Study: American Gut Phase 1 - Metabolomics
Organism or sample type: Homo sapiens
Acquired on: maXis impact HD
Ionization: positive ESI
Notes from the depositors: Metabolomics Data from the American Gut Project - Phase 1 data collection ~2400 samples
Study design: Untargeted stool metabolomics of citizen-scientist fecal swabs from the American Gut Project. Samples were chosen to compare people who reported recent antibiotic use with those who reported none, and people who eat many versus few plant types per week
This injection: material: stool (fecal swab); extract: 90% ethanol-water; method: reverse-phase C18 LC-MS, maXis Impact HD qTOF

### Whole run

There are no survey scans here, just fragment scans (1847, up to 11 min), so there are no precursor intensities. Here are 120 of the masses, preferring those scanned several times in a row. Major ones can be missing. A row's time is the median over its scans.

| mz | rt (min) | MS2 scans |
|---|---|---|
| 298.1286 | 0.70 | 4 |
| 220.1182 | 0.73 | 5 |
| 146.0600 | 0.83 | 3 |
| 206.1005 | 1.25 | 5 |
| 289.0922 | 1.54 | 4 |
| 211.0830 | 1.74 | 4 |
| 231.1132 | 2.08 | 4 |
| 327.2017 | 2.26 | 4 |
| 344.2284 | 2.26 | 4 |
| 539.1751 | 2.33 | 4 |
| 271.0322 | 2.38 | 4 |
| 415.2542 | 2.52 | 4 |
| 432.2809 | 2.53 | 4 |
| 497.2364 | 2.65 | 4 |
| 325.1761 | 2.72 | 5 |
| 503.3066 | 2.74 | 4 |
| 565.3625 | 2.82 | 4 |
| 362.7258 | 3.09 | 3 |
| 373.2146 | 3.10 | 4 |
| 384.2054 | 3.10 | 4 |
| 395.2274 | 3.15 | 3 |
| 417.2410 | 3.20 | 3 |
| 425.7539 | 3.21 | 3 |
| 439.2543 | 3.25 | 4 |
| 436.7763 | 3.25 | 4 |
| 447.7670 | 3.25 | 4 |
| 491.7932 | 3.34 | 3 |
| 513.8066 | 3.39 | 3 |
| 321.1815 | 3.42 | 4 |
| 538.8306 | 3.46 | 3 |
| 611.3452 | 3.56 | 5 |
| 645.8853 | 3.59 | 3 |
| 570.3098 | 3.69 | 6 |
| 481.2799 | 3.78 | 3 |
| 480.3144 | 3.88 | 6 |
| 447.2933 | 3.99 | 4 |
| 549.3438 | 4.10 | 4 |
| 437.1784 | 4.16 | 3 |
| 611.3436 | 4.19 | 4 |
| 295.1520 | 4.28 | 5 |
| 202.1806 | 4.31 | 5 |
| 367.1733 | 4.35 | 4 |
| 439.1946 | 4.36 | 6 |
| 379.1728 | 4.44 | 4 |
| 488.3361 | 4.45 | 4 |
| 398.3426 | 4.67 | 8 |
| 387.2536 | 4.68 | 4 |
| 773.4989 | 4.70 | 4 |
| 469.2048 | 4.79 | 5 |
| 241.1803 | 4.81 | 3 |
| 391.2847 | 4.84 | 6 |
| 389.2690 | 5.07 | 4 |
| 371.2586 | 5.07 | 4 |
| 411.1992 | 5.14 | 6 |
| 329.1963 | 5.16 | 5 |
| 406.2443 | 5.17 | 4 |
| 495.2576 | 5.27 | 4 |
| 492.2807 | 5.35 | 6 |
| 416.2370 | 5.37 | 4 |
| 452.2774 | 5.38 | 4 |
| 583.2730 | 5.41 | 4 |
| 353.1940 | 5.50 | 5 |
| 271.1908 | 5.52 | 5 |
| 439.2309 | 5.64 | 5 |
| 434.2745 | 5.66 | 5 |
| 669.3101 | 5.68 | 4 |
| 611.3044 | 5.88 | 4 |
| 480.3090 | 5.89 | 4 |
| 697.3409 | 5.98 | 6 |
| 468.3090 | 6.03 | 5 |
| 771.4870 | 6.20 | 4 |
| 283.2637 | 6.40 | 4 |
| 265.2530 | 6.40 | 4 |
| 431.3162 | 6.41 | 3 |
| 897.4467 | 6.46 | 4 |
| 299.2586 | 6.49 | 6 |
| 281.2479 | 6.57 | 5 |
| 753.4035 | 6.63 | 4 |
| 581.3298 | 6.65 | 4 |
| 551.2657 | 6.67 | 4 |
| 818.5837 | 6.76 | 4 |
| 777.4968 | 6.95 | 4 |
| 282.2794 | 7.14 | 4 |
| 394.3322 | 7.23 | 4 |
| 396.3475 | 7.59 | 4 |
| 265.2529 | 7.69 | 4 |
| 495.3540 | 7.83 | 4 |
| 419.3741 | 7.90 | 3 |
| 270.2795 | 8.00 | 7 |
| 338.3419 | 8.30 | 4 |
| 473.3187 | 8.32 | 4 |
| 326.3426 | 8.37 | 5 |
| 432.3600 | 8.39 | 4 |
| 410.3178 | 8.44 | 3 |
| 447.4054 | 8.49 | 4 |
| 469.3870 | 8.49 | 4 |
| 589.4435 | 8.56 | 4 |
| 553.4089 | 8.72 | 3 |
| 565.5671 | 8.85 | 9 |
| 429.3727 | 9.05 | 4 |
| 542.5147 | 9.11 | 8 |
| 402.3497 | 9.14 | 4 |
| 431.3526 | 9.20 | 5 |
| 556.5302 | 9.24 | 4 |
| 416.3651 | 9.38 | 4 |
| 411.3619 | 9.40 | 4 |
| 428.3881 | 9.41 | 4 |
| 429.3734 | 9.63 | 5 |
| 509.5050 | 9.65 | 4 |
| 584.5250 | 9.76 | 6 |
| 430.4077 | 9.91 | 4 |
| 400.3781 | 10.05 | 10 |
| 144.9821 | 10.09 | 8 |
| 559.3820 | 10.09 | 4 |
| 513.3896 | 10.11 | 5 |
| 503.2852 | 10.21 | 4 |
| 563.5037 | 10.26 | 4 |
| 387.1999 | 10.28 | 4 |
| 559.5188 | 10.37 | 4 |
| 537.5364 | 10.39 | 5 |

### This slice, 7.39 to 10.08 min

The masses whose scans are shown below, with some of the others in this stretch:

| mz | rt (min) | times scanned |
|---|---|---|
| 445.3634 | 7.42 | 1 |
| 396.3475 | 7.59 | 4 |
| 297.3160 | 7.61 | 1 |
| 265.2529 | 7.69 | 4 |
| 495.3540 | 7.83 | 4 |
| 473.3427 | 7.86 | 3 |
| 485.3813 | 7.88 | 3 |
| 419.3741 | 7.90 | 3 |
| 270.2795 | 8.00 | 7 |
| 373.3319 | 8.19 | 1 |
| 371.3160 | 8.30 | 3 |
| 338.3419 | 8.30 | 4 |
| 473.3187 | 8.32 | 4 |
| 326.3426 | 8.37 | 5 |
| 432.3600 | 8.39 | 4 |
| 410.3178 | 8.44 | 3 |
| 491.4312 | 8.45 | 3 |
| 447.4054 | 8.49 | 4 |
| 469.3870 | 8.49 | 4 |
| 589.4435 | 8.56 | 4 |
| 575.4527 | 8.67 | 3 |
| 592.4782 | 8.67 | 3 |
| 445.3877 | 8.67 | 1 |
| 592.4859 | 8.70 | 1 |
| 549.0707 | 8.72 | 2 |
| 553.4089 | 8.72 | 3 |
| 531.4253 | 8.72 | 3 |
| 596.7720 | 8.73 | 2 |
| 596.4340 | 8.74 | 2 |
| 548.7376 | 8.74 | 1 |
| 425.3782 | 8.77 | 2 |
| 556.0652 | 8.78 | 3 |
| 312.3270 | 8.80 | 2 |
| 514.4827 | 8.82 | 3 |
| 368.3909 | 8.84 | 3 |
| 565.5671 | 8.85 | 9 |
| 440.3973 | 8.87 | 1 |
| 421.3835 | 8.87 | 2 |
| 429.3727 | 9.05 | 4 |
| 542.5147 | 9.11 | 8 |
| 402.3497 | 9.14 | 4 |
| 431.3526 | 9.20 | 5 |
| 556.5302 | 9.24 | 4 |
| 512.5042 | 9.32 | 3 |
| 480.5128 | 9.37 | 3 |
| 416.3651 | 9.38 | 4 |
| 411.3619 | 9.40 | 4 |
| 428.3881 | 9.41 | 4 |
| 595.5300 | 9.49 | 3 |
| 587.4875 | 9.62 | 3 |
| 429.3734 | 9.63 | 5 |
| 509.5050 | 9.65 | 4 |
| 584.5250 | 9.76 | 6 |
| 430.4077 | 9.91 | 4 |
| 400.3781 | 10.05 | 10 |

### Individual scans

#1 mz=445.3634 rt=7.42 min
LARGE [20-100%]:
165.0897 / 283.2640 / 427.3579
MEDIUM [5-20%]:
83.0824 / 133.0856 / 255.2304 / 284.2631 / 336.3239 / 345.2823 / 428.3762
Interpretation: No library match. No confident formula. Low-mass fragments fit 133.0856 C6H13O3+.

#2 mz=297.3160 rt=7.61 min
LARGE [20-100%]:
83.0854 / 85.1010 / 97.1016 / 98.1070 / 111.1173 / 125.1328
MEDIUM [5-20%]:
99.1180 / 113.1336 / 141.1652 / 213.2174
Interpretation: Ion formula C20H41O+; adduct and structure open. (p = 0.98).
Peak assignments:
  83.0854 C6H11+
  85.1010 C6H13+
  97.1016 C7H13+
  111.1173 C8H15+
  125.1328 C9H17+

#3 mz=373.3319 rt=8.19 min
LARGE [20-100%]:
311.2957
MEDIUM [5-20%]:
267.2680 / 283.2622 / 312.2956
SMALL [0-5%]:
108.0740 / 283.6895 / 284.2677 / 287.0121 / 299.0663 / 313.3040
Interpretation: Likely formula C22H44O4 ([M+H]+, ion C22H45O4+). (p = 0.91). Likely class: Fatty Acyls.
Peak assignments:
  267.2680 C18H35O+
  311.2957 C20H39O2+
Ranked candidates for C22H44O4 [M+H]+:
  2-(2-hydroxyethoxy)ethyl octadecanoate, CCCCCCCCCCCCCCCCCC(=O)OCCOCCO: 0.38
  2-(2-hydroxyethoxy)ethyl 16-methylheptadecanoate, CC(C)CCCCCCCCCCCCCCC(=O)OCCOCCO: 0.10
  2-(2-hydroxyethoxy)ethyl 2-octyldecanoate, CCCCCCCCC(CCCCCCCC)C(=O)OCCOCCO: 0.06
  not listed: 0.46

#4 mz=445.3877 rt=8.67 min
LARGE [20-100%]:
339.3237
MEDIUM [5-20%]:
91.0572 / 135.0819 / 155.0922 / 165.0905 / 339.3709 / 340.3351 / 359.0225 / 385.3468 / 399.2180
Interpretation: Ion formula probably C26H53O5+. This scan alone may not settle the call.

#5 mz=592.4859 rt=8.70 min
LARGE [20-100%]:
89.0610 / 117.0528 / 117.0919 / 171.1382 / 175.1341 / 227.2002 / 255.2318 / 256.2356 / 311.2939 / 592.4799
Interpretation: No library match. No confident formula. Low-mass fragments fit 171.1382 C10H19O2+.

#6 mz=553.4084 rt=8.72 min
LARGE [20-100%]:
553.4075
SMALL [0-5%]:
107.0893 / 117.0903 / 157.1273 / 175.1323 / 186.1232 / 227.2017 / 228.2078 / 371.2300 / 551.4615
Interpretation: Ion formula probably C30H58NaO7+. This scan alone may not settle the call.

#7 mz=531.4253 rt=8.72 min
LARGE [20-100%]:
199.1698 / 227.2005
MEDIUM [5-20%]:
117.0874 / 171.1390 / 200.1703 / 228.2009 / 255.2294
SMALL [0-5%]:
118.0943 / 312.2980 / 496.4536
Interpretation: Ion formula C30H59O7+; adduct and structure open. This scan alone may not settle the call. (p = 0.94).
Peak assignments:
  171.1390 C10H19O2+
  199.1698 C12H23O2+
  227.2005 C14H27O2+
Ranked candidates for C30H58O7 [M+H]+:
  CCCCCCCCC(=O)OCC(C)OCC(C)OCC(C)OCC(C)OC(=O)CCCCCCCC: 0.07
  CC(C)CCCCCC(=O)OCC(C)OCC(C)OCC(C)OCC(C)OC(=O)CCCCCC(C)C: 0.04
  not listed: 0.89

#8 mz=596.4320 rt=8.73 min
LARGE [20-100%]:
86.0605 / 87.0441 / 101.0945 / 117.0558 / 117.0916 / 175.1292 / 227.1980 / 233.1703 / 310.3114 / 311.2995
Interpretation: Ion formula probably C37H58NO5+.

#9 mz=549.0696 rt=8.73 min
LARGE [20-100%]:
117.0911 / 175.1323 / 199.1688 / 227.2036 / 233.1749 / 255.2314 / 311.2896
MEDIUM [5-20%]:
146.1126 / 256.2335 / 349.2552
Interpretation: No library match. No confident formula. Low-mass fragments fit 117.0911 C6H13O2+.

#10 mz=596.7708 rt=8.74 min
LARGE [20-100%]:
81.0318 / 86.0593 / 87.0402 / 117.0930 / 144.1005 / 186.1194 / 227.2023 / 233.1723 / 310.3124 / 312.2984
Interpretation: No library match. No confident formula.

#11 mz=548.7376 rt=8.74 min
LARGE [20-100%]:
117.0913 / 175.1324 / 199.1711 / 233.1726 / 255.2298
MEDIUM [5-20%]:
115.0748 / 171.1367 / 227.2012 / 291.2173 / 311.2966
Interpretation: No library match. No confident formula. Low-mass fragments fit 117.0913 C6H13O2+.

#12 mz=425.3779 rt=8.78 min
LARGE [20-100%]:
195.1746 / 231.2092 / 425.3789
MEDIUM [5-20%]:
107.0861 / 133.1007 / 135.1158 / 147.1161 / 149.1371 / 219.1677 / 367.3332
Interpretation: Ion formula probably C30H49O+.

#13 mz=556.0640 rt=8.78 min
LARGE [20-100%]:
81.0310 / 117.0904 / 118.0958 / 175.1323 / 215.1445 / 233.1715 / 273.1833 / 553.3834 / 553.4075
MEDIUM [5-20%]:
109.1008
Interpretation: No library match. No confident formula. Low-mass fragments fit 109.1008 C8H13+.

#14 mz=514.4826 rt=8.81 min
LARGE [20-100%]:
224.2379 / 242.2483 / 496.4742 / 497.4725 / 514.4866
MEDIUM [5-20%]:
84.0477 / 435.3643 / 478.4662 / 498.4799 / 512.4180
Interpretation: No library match. Ranked ion formulas (unconfirmed): C31H64NO4+ 0.81. If right, neutral C31H63NO4, [M+H]+. If C31H64NO4+: peaks explained: 496.4742 C31H62NO3+, 242.2483 C15H32NO+, 224.2379 C15H30N+.

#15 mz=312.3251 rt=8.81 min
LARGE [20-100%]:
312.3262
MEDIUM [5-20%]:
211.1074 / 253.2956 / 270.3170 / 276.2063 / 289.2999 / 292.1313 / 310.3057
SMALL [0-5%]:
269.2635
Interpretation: Ion formula probably C20H42NO+. This scan alone may not settle the call.

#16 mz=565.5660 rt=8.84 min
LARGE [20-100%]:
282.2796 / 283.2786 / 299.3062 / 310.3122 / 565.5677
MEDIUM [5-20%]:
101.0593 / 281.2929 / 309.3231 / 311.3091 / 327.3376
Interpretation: Ion formula C36H73N2O2+; adduct and structure open.

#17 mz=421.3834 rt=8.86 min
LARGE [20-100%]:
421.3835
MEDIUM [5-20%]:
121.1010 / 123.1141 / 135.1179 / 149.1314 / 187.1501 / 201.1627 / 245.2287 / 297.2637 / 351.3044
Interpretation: Ion formula probably C31H49+. This scan alone may not settle the call.

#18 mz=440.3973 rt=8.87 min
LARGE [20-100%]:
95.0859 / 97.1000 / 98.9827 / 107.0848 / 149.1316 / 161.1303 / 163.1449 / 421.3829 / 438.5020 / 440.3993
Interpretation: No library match. No confident formula. Low-mass fragments fit 95.0859 C7H11+.

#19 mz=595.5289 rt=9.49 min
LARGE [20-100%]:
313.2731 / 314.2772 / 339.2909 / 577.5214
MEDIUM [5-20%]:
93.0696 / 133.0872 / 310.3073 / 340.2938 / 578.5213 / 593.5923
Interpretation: Likely formula C37H70O5 ([M+H]+, ion C37H71O5+). (p = 0.89). Likely class: Glycerolipids. This scan alone may not settle the call.
Peak assignments:
  93.0696 C7H9+
  313.2731 C19H37O3+
  577.5214 C37H69O4+

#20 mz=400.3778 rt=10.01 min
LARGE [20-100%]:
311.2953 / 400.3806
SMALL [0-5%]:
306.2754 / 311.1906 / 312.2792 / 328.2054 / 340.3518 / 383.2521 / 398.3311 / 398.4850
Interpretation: Ion formula probably C24H50NO3+. This scan alone may not settle the call. (p = 0.90).
Peak assignments:
  311.2953 C20H39O2+
  400.3806 C24H50NO3+ precursor

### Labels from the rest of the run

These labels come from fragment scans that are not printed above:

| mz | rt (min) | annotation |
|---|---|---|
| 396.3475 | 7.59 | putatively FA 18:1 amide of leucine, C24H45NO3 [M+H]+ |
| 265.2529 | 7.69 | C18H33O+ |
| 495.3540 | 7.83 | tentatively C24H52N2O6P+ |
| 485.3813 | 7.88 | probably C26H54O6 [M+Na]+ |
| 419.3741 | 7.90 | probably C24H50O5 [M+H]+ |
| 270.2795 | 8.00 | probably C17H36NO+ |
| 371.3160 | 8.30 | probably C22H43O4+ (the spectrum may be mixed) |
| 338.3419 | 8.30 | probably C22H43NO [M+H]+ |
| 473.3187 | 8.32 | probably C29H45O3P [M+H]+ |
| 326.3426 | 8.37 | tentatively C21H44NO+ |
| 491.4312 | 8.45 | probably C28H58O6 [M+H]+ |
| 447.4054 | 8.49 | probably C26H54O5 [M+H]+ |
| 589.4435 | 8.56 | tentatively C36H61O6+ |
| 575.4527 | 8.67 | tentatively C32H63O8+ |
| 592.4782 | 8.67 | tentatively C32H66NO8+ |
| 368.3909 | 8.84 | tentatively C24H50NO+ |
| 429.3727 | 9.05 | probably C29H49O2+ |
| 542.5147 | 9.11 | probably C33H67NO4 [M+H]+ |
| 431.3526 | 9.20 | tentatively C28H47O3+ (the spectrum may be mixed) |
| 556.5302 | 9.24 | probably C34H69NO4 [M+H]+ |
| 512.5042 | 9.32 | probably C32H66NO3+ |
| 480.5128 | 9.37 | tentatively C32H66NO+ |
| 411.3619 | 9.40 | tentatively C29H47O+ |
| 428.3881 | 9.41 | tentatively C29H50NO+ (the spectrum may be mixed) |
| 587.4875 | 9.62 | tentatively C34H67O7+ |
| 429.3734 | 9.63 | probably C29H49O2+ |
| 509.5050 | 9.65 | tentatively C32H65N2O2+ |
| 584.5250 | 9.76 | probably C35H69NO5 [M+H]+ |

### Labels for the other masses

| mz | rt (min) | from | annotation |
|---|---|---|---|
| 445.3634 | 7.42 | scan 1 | not assigned |
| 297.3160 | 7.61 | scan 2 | C20H41O+ |
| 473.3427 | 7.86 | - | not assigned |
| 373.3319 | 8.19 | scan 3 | probably C22H44O4 [M+H]+ |
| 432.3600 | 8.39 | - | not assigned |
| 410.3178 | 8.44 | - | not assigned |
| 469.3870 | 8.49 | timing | probably [M+Na]+ of the molecule that gives 447.4054 (C26H54O5) |
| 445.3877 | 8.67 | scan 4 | tentatively C26H53O5+ |
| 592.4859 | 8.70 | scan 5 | not assigned |
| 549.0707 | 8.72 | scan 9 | not assigned |
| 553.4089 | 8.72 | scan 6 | tentatively C30H58NaO7+ |
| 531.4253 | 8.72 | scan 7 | probably C30H59O7+ |
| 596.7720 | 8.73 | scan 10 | not assigned |
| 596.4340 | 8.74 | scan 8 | tentatively C37H58NO5+ |
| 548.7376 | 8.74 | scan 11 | not assigned |
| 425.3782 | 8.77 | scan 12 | tentatively C30H49O+ |
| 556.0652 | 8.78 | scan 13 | not assigned |
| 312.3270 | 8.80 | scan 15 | tentatively C20H42NO+ |
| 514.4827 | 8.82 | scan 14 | not assigned |
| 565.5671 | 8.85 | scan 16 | probably C36H73N2O2+ |
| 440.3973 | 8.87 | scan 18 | not assigned |
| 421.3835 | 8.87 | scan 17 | tentatively C31H49+ |
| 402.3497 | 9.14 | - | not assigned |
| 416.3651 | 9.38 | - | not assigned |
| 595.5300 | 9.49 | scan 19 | probably C37H70O5 [M+H]+ |
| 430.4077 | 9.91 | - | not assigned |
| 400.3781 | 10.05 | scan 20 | tentatively C24H50NO3+ |

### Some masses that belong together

- At 8.49 min, 2 masses probably come from one molecule, C26H54O5: 447.4054 [M+H]+ and 469.3870 [M+Na]+.